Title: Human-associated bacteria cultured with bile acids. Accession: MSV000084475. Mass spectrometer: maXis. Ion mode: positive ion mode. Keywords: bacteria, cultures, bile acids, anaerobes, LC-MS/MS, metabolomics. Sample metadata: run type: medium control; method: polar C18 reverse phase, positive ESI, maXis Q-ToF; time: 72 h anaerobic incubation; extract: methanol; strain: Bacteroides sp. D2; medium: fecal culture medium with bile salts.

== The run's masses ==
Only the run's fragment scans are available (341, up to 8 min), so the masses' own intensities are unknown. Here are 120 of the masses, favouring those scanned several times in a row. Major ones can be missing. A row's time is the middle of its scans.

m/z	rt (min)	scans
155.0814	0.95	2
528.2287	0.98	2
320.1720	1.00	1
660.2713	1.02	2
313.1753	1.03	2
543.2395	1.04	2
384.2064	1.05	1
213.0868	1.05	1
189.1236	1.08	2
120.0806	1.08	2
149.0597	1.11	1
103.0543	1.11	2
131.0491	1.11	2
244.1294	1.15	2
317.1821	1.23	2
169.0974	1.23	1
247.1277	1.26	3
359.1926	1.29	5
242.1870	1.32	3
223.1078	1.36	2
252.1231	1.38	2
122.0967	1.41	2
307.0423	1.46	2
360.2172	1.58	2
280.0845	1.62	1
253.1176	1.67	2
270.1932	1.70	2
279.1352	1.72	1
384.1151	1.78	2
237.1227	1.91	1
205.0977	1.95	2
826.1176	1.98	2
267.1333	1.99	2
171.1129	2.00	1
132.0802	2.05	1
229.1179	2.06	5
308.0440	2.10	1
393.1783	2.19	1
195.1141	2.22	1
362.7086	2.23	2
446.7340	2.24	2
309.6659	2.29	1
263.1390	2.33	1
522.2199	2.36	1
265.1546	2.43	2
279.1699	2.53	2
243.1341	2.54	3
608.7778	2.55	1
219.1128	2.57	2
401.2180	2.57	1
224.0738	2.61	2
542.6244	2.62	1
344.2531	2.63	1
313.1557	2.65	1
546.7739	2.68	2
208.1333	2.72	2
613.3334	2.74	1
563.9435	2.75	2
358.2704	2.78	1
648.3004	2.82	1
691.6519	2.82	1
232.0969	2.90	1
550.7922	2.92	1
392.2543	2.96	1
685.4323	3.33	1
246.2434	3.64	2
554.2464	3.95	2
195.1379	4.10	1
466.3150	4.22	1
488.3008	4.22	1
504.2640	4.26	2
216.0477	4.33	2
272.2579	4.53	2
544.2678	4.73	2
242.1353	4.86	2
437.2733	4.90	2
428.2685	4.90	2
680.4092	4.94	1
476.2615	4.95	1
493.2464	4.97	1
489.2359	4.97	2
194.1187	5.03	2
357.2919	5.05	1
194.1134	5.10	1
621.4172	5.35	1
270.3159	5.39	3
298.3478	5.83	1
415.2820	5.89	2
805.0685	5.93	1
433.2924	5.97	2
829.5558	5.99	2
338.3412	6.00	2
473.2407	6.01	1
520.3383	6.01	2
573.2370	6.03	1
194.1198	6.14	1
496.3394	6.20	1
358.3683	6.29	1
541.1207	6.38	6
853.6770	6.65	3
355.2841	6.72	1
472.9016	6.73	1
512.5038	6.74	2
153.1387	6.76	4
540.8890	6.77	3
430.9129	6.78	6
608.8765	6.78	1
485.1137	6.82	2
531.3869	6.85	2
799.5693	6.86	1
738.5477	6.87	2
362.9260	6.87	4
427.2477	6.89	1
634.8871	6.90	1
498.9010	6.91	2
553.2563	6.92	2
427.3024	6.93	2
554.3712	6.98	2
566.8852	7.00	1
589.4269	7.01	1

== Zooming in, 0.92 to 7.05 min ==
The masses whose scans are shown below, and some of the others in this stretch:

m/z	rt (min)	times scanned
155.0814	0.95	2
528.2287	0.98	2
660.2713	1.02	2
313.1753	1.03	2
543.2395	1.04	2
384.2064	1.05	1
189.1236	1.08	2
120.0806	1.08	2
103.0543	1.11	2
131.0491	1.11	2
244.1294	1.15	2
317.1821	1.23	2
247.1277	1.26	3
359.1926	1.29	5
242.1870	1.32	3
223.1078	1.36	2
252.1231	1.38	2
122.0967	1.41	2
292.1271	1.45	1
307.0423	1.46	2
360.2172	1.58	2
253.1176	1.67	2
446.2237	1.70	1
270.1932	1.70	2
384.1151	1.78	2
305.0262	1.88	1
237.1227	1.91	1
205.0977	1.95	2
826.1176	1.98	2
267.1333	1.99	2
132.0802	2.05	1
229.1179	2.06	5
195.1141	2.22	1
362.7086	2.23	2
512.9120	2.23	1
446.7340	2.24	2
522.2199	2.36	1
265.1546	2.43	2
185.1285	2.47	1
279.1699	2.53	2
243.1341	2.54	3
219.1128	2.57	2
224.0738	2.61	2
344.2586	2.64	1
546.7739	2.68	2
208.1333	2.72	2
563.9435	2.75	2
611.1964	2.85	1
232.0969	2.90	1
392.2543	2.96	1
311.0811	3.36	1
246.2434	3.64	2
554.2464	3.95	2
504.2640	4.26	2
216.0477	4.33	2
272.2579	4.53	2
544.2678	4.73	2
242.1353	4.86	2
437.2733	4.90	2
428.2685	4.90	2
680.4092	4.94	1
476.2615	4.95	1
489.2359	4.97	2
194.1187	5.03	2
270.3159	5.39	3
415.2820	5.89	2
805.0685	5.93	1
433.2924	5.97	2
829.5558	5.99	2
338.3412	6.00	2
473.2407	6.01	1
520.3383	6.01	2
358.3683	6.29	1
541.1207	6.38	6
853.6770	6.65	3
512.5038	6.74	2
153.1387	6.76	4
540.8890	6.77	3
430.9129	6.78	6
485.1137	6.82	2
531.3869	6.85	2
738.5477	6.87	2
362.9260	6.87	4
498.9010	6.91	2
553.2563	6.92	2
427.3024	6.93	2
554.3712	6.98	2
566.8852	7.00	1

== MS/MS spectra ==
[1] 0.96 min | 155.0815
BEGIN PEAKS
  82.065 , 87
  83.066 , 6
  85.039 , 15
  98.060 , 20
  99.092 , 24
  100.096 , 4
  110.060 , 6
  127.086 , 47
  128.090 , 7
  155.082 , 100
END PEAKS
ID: Composition C7H11N2O2+; not identified further. Estimated probability 1.00. Class: Carboxylic acids and derivatives.
Annotated peaks:
155.082 C7H11N2O2+ (precursor)
127.086 C6H11N2O+
110.060 C6H8NO+
99.092 C5H11N2+
98.060 C5H8NO+
85.039 C3H5N2O+
82.065 C5H8N+

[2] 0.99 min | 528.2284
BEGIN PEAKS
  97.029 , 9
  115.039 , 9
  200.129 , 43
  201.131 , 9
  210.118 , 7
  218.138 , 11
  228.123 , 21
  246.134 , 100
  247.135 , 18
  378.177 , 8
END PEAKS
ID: Composition C21H38NO14+; not identified further. Estimated probability 0.97.
Annotated peaks:
378.177 C16H28NO9+
246.134 C11H20NO5+
228.123 C11H18NO4+
218.138 C10H20NO4+
200.129 C10H18NO3+
115.039 C5H7O3+
97.029 C5H5O2+

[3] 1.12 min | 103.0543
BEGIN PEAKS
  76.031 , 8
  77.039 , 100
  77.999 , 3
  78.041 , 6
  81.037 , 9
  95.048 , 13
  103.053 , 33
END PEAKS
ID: Composition C8H7+; not identified further. Estimated probability 0.99.
Annotated peaks:
103.053 C8H7+ (precursor)
77.039 C6H5+

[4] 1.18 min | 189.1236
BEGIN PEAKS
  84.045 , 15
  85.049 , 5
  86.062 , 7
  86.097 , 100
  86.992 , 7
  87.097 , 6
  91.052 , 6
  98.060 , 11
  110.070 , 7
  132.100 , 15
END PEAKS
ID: Ion C8H17N2O3+, likely [M+H]+ of C8H16N2O3; structure open. Estimated probability 0.99. Class: Carboxylic acids and derivatives.
Annotated peaks:
98.060 C5H8NO+
86.097 C5H12N+
84.045 C4H6NO+
Possible structures for C8H16N2O3 [M+H]+ (probability):
Gly-Leu, CC(C)CC(NC(=O)CN)C(=O)O, p=0.13
Gly-Ile, CCC(C)C(NC(=O)CN)C(=O)O, p=0.07
something else, p=0.80

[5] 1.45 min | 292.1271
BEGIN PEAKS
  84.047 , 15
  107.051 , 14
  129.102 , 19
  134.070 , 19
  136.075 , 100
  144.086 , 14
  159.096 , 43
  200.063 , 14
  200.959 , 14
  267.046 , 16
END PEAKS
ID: By mass alone: 129.102 C6H13N2O+. No formula scored well. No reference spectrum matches.

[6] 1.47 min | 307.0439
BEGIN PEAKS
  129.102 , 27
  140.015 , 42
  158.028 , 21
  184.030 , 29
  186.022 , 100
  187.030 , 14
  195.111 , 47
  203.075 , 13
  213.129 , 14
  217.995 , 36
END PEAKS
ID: Tentative composition C10H15N2O5S2+. This scan alone may not settle the call. Estimated probability 0.64.
Annotated peaks:
217.995 C7H8NO3S2+
187.030 C7H9NO3S+•
186.022 C7H8NO3S+
184.030 C7H8N2O2S+•
129.102 C6H13N2O+

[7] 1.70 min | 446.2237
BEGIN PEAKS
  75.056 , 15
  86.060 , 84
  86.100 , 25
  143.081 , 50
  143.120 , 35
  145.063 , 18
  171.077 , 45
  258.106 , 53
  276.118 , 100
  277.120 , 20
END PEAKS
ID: Ion C18H32N5O8+, likely [M+H]+ of C18H31N5O8; structure open. Estimated probability 0.92.
Annotated peaks:
276.118 C10H18N3O6+
171.077 C7H11N2O3+
145.063 C8H7N3+•
143.081 C6H11N2O2+
86.060 C4H8NO+
Possible structures for C18H31N5O8 [M+H]+ (probability):
CC(C)CC(NC(=O)CN)C(=O)N1CC(O)CC1C(=O)NCC(=O)NC(CO)C(=O)O (in silico), p=0.07
CCC(C)C(NC(=O)CN)C(=O)N1CC(O)CC1C(=O)NCC(=O)NC(CO)C(=O)O (in silico), p=0.04
something else, p=0.89

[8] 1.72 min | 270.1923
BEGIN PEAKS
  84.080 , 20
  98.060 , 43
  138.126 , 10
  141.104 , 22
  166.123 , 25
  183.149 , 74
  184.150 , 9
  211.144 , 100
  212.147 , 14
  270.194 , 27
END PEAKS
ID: Ion C12H24N5O2+, likely [M+H]+ of C12H23N5O2; structure open. Estimated probability 0.94. Class: Carboxylic acids and derivatives.
Annotated peaks:
270.194 C12H24N5O2+ (precursor)
211.144 C11H19N2O2+
183.149 C10H19N2O+
166.123 C10H16NO+
98.060 C5H8NO+
84.080 C5H10N+
Possible structures for C12H23N5O2 [M+H]+ (probability):
cyclo(L-Leu-Arg), CC(C)CC1NC(=O)C(CCCNC(=N)N)NC1=O, p=0.49
CCC(C)C1NC(=O)C(CCCNC(=N)N)NC1=O (in silico), p=0.08
something else, p=0.43

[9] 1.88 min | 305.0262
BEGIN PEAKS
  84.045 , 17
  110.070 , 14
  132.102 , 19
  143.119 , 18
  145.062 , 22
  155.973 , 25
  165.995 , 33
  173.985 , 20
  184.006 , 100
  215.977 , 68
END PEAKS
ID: Ion C10H13N2O5S2+, likely [M+H]+ of C10H12N2O5S2; structure open. Estimated probability 0.90. Class: Carboxylic acids and derivatives.
Annotated peaks:
184.006 C7H6NO3S+
173.985 C5H4NO4S+
165.995 C7H4NO2S+
84.045 C4H6NO+
Possible structures for C10H12N2O5S2 [M+H]+ (probability):
NC(CSCCC(=O)c1nc(C(=O)O)cs1)C(=O)O (in silico), p=0.22
something else, p=0.78

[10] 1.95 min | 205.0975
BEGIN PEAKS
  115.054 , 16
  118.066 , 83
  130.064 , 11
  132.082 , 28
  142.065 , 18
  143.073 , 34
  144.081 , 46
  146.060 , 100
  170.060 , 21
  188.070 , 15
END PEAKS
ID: Putatively Tryptophan (C11H12N2O2, [M+H]+): NC(Cc1c[nH]c2ccccc12)C(=O)O. Belongs to Organoheterocyclic compounds > Indoles and derivatives.
Annotated peaks:
188.070 C11H10NO2+
170.060 C11H8NO+
146.060 C9H8NO+
144.081 C10H10N+
143.073 C10H9N+•
142.065 C10H8N+
132.082 C9H10N+ (*Cc1c[nH]c2ccccc12)
130.064 C9H8N+ indolylmethyl (quinolinium)
118.066 C8H8N+ (*c1c[nH]c2ccccc12)
115.054 C9H7+

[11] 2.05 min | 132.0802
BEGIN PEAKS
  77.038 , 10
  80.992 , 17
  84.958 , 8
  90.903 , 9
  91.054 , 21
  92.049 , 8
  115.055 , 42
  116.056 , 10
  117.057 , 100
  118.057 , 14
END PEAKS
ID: Composition C9H10N+; not identified further. Estimated probability 1.00.
Annotated peaks:
117.057 C8H7N+•
115.055 C9H7+
92.049 C6H6N+
91.054 C7H7+
77.038 C6H5+

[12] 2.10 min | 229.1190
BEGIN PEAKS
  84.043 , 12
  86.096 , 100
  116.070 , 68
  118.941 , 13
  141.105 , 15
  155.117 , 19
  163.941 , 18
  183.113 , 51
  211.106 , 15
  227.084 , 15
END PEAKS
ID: Composition C10H17N2O4+; not identified further. Estimated probability 0.94. Class: Carboxylic acids and derivatives.
Annotated peaks:
183.113 C9H15N2O2+
155.117 C8H15N2O+
116.070 C5H10NO2+
86.096 C5H12N+

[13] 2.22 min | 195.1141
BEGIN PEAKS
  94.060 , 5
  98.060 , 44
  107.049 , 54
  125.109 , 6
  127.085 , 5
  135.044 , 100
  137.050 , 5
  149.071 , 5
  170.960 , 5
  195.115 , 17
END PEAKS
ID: Composition C10H15N2O2+; not identified further. Estimated probability 1.00.
Annotated peaks:
149.071 C8H9N2O+
135.044 C8H7O2+
107.049 C7H7O+
98.060 C5H8NO+
Possible structures for C10H14N2O2 [M+H]+ (probability):
O=C1C2CCCN2C(=O)C2CCCN12, p=0.47
C=CCC1NC(=O)C2CCCN2C1=O, p=0.05
3,6-bis(prop-2-enyl)piperazine-2,5-dione, C=CCC1NC(=O)C(CC=C)NC1=O, p=0.04
something else, p=0.44

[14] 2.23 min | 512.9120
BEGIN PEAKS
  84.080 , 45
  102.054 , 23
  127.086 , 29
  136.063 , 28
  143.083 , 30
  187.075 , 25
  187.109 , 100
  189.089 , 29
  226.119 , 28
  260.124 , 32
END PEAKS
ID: By mass alone: 84.080 C5H10N+. Possible markers: 84.080 (lysine or pipecolate immonium). No formula scored well. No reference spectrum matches.

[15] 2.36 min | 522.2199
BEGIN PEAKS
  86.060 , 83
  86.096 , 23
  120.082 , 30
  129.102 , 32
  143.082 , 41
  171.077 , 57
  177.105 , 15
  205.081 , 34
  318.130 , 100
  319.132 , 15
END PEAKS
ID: Ion C23H32N5O9+, likely [M+H]+ of C23H31N5O9; structure open. Estimated probability 0.97. Class: Carboxylic acids and derivatives.
Annotated peaks:
318.130 C12H20N3O7+
205.081 C7H13N2O5+
171.077 C7H11N2O3+
143.082 C6H11N2O2+
129.102 C6H13N2O+
86.096 C5H12N+
86.060 C4H8NO+
Possible structures for C23H31N5O9 [M+H]+ (probability):
NCC(=O)NC(Cc1ccccc1)C(=O)N1CC(O)CC1C(=O)NCC(=O)NC(CCC(=O)O)C(=O)O (in silico), p=0.15
something else, p=0.85

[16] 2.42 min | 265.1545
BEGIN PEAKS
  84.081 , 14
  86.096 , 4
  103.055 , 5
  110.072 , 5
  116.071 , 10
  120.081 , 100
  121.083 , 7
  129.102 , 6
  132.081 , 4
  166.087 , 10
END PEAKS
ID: Ion C14H21N2O3+, likely [M+H]+ of C14H20N2O3; structure open. Estimated probability 0.94. Class: Carboxylic acids and derivatives.
Annotated peaks:
166.087 C9H12NO2+
129.102 C6H13N2O+
120.081 C8H10N+
116.071 C5H10NO2+
103.055 C8H7+
84.081 C5H10N+

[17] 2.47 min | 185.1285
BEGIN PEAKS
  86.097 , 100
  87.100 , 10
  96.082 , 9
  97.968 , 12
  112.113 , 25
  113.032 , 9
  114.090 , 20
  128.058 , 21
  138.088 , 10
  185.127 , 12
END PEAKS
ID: Composition C9H17N2O2+; not identified further. Estimated probability 0.98. Class: Carboxylic acids and derivatives.
Annotated peaks:
185.127 C9H17N2O2+ (precursor)
112.113 C7H14N+
96.082 C6H10N+
86.097 C5H12N+
Possible structures for C9H16N2O2 [M+H]+ (probability):
3-methyl-6-(2-methylpropyl)piperazine-2,5-dione, CC(C)CC1NC(=O)C(C)NC1=O, p=0.14
3-[(2S)-Butan-2-yl]-6-methylpiperazine-2,5-dione, CCC(C)C1NC(=O)C(C)NC1=O, p=0.10
something else, p=0.76

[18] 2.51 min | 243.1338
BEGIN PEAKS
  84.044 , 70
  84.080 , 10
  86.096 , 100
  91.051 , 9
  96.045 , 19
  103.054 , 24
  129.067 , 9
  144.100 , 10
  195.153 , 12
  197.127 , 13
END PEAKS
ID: Composition C11H19N2O4+; not identified further. Estimated probability 1.00. Class: Carboxylic acids and derivatives.
Annotated peaks:
129.067 C5H9N2O2+
103.054 C8H7+
96.045 C5H6NO+
91.051 C2H7N2O2+
86.096 C5H12N+
84.080 C5H10N+
84.044 C4H6NO+

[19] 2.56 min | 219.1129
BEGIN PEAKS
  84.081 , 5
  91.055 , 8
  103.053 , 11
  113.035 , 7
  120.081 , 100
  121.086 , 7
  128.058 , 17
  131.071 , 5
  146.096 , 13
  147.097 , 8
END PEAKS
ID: Ion C12H15N2O2+, likely [M+H]+ of C12H14N2O2; structure open. Estimated probability 0.94. Class: Carboxylic acids and derivatives.
Annotated peaks:
146.096 C10H12N+
120.081 C8H10N+
113.035 C4H5N2O2+
91.055 C7H7+
84.081 C5H10N+
Possible structures for C12H14N2O2 [M+H]+ (probability):
Cyclo(L-Phe-Ala), CC1NC(=O)C(Cc2ccccc2)NC1=O, p=0.45
something else, p=0.55

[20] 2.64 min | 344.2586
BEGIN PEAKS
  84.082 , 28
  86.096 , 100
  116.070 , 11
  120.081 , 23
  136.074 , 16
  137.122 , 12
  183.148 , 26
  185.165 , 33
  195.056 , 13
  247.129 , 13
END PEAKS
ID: Tentative composition C22H34NO2+. Much of the strong signal is not assigned to this ion.

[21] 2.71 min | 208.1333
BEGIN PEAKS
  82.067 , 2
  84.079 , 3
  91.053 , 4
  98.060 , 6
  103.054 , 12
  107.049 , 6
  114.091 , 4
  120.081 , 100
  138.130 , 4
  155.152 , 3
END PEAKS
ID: Composition C12H18NO2+; not identified further. Estimated probability 1.00. Class: Carboxylic acids and derivatives.
Annotated peaks:
120.081 C8H10N+
107.049 C7H7O+
103.054 C8H7+
98.060 C5H8NO+

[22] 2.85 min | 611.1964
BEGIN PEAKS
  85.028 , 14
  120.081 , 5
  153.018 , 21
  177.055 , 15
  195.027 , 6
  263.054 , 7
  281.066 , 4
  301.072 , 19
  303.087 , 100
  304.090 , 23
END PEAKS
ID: Level 2: Hesperidin | C28H34O15 | [M+H]+ | COc1ccc(C2CC(=O)c3c(O)cc(OC4OC(COC5OC(C)C(O)C(O)C5O)C(O)C(O)C4O)cc3O2)cc1O The spectrum does not separate it from Neohesperidin (COc1ccc(C2CC(=O)c3c(O)cc(OC4OC(CO)C(O)C(O)C4OC4OC(C)C(O)C(O)C4O)cc3O2)cc1O). (Flavonoids).
Annotated peaks:
303.087 C16H15O6+
301.072 C16H13O6+
281.066 C13H13O7+
263.054 C13H11O6+
177.055 C10H9O3+
153.018 C7H5O4+
85.028 C4H5O2+

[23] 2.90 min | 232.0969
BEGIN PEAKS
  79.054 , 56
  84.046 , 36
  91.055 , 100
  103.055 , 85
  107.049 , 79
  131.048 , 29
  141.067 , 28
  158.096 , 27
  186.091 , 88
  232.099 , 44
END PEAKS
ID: Composition C13H14NO3+; not identified further. Estimated probability 0.99.
Annotated peaks:
232.099 C13H14NO3+ (precursor)
186.091 C12H12NO+
158.096 C11H12N+
131.048 C9H7O+
107.049 C7H7O+
103.055 C8H7+
91.055 C7H7+
79.054 C6H7+

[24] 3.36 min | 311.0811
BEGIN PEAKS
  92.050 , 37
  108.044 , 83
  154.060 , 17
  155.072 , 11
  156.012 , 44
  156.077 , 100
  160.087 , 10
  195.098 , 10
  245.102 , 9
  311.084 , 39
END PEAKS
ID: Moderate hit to Sulfadimethoxine, COc1cc(NS(=O)(=O)c2ccc(N)cc2)nc(OC)n1; C12H14N4O4S as [M+H]+. The formula is firmer than the structure. Could also be Sulfadoxine (COc1ncnc(NS(=O)(=O)c2ccc(N)cc2)c1OC). Compound class: Benzenoids > Benzene and substituted derivatives.
Annotated peaks:
311.084 C12H15N4O4S+ (precursor)
245.102 C12H13N4O2+
156.077 C6H10N3O2+
156.012 C6H6NO2S+
108.044 C6H6NO+
92.050 C6H6N+

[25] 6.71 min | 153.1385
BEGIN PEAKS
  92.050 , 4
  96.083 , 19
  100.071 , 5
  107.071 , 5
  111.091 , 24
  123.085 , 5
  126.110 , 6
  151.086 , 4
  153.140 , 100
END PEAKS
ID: Mass differences fit C3H6 to 111.091. By mass alone: 111.091 C6H11N2+. No formula scored well. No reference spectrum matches.

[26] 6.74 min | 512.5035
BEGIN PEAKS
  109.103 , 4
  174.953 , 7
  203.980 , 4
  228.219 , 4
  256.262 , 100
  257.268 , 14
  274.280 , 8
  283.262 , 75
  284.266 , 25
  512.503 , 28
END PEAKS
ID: Composition C32H66NO3+; not identified further. This scan alone may not settle the call.

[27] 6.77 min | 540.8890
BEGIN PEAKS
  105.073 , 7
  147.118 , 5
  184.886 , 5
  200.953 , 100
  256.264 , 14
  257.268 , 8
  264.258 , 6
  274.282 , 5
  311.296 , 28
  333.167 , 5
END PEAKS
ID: Likely inorganic or metal-containing ion. Estimated probability 0.80.

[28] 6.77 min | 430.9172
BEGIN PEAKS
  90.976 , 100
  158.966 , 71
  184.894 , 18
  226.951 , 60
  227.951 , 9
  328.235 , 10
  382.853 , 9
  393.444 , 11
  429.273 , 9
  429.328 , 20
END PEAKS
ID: Likely salt cluster ion. Estimated probability 0.80.

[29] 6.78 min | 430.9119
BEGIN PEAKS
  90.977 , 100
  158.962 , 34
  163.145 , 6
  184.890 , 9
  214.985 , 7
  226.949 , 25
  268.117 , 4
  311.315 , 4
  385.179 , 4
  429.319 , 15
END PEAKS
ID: Likely salt cluster ion. Estimated probability 0.84.

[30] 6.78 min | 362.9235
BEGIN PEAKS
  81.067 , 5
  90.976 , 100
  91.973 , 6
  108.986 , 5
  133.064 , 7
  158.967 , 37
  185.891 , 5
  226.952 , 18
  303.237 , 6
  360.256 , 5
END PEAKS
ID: Likely salt cluster ion. Estimated probability 0.80.

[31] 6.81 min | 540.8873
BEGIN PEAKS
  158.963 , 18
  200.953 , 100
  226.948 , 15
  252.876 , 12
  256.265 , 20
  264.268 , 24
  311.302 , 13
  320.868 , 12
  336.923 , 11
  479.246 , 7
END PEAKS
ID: Likely inorganic or metal-containing ion. This scan alone may not settle the call. Estimated probability 0.77.

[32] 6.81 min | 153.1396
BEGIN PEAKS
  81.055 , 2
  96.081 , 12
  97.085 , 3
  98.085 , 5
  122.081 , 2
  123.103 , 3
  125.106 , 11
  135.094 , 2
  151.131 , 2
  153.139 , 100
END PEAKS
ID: Composition C9H17N2+; not identified further. This scan alone may not settle the call.

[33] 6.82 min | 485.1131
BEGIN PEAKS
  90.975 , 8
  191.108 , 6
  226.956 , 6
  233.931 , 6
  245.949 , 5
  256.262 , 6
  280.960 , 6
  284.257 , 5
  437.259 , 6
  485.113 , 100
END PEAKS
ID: Composition C23H21F3N2NaO3S+; not identified further. This ion alone may not settle the call.

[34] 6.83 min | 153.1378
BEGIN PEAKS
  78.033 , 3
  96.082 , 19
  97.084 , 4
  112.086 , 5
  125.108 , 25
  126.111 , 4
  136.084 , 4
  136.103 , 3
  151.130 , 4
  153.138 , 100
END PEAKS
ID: Composition C9H17N2+; not identified further. This scan alone may not settle the call.

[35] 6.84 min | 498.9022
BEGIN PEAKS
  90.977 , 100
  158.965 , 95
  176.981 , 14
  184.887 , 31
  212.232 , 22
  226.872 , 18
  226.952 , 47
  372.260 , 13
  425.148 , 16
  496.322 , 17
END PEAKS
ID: Likely salt cluster ion. This scan alone may not settle the call. Estimated probability 0.66.

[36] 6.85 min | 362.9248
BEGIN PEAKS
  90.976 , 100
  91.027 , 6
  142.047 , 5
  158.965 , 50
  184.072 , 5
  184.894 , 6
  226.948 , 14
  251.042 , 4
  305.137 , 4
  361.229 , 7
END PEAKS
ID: Likely salt cluster ion. Estimated probability 0.80.

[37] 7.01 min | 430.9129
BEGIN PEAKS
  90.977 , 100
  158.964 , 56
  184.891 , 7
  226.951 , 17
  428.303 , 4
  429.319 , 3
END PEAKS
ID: Likely salt cluster ion. Estimated probability 0.84.

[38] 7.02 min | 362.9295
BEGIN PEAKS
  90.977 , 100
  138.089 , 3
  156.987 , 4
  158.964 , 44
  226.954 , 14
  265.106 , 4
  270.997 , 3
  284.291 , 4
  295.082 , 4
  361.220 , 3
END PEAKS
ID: Likely salt cluster ion. Estimated probability 0.97.

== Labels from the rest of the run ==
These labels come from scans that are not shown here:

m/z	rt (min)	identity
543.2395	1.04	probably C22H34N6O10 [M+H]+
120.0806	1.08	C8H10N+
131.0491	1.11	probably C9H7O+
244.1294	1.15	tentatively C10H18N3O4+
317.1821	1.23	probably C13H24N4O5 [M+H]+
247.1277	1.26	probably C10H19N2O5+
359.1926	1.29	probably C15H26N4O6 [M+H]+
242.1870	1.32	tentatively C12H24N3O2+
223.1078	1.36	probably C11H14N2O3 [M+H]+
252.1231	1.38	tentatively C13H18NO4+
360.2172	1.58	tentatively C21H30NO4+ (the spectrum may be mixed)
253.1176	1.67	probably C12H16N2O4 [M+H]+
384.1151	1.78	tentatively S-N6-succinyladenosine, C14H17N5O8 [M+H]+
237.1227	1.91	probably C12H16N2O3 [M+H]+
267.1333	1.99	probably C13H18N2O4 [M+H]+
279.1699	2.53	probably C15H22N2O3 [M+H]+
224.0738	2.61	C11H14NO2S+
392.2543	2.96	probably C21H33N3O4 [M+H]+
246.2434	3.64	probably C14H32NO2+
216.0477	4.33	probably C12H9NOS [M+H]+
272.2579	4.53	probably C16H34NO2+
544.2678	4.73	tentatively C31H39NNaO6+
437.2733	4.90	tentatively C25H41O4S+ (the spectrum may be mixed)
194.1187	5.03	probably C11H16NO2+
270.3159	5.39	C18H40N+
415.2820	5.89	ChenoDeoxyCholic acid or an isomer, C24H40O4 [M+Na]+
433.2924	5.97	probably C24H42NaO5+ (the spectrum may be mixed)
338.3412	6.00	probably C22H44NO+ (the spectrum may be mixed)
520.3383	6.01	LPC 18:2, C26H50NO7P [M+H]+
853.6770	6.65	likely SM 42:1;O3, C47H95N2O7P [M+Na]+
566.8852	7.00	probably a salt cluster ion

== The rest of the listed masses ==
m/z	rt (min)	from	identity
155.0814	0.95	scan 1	C7H11N2O2+
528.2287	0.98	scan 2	C21H38NO14+
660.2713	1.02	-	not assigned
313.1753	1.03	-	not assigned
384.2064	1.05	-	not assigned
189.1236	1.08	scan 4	probably C8H16N2O3 [M+H]+
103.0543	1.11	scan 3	C8H7+
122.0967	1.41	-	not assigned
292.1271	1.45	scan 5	not assigned
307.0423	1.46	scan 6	tentatively C10H15N2O5S2+
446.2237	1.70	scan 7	probably C18H31N5O8 [M+H]+
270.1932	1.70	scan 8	probably C12H23N5O2 [M+H]+
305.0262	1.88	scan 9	probably C10H12N2O5S2 [M+H]+
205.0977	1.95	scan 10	putatively Tryptophan, C11H12N2O2 [M+H]+
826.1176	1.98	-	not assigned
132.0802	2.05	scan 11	C9H10N+
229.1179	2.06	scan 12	C10H17N2O4+
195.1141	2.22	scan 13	C10H15N2O2+
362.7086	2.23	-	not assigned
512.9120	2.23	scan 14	not assigned
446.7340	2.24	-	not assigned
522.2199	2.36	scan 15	probably C23H31N5O9 [M+H]+
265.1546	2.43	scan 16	probably C14H20N2O3 [M+H]+
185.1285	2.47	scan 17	C9H17N2O2+
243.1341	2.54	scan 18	C11H19N2O4+
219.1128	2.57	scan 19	probably C12H14N2O2 [M+H]+
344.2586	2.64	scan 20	tentatively C22H34NO2+ (the spectrum may be mixed)
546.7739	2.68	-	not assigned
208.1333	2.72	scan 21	C12H18NO2+
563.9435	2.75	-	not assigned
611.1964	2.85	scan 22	putatively Hesperidin or an isomer, C28H34O15 [M+H]+
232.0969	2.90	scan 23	C13H14NO3+
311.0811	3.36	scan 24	tentatively Sulfadimethoxine or an isomer, C12H14N4O4S [M+H]+, often an added standard
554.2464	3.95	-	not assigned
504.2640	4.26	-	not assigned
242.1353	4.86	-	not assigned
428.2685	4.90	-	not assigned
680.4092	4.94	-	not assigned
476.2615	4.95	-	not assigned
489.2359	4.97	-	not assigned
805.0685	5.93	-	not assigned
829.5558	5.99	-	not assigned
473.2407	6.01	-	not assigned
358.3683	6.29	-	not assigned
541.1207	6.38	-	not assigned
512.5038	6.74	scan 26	probably C32H66NO3+
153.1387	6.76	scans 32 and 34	probably C9H17N2+
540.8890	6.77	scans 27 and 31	probably an inorganic or metal-containing ion
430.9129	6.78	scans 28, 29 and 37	probably a salt cluster ion
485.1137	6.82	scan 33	probably C23H21F3N2NaO3S+
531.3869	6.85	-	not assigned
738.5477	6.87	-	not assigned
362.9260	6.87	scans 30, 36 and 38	probably a salt cluster ion
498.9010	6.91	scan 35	probably a salt cluster ion
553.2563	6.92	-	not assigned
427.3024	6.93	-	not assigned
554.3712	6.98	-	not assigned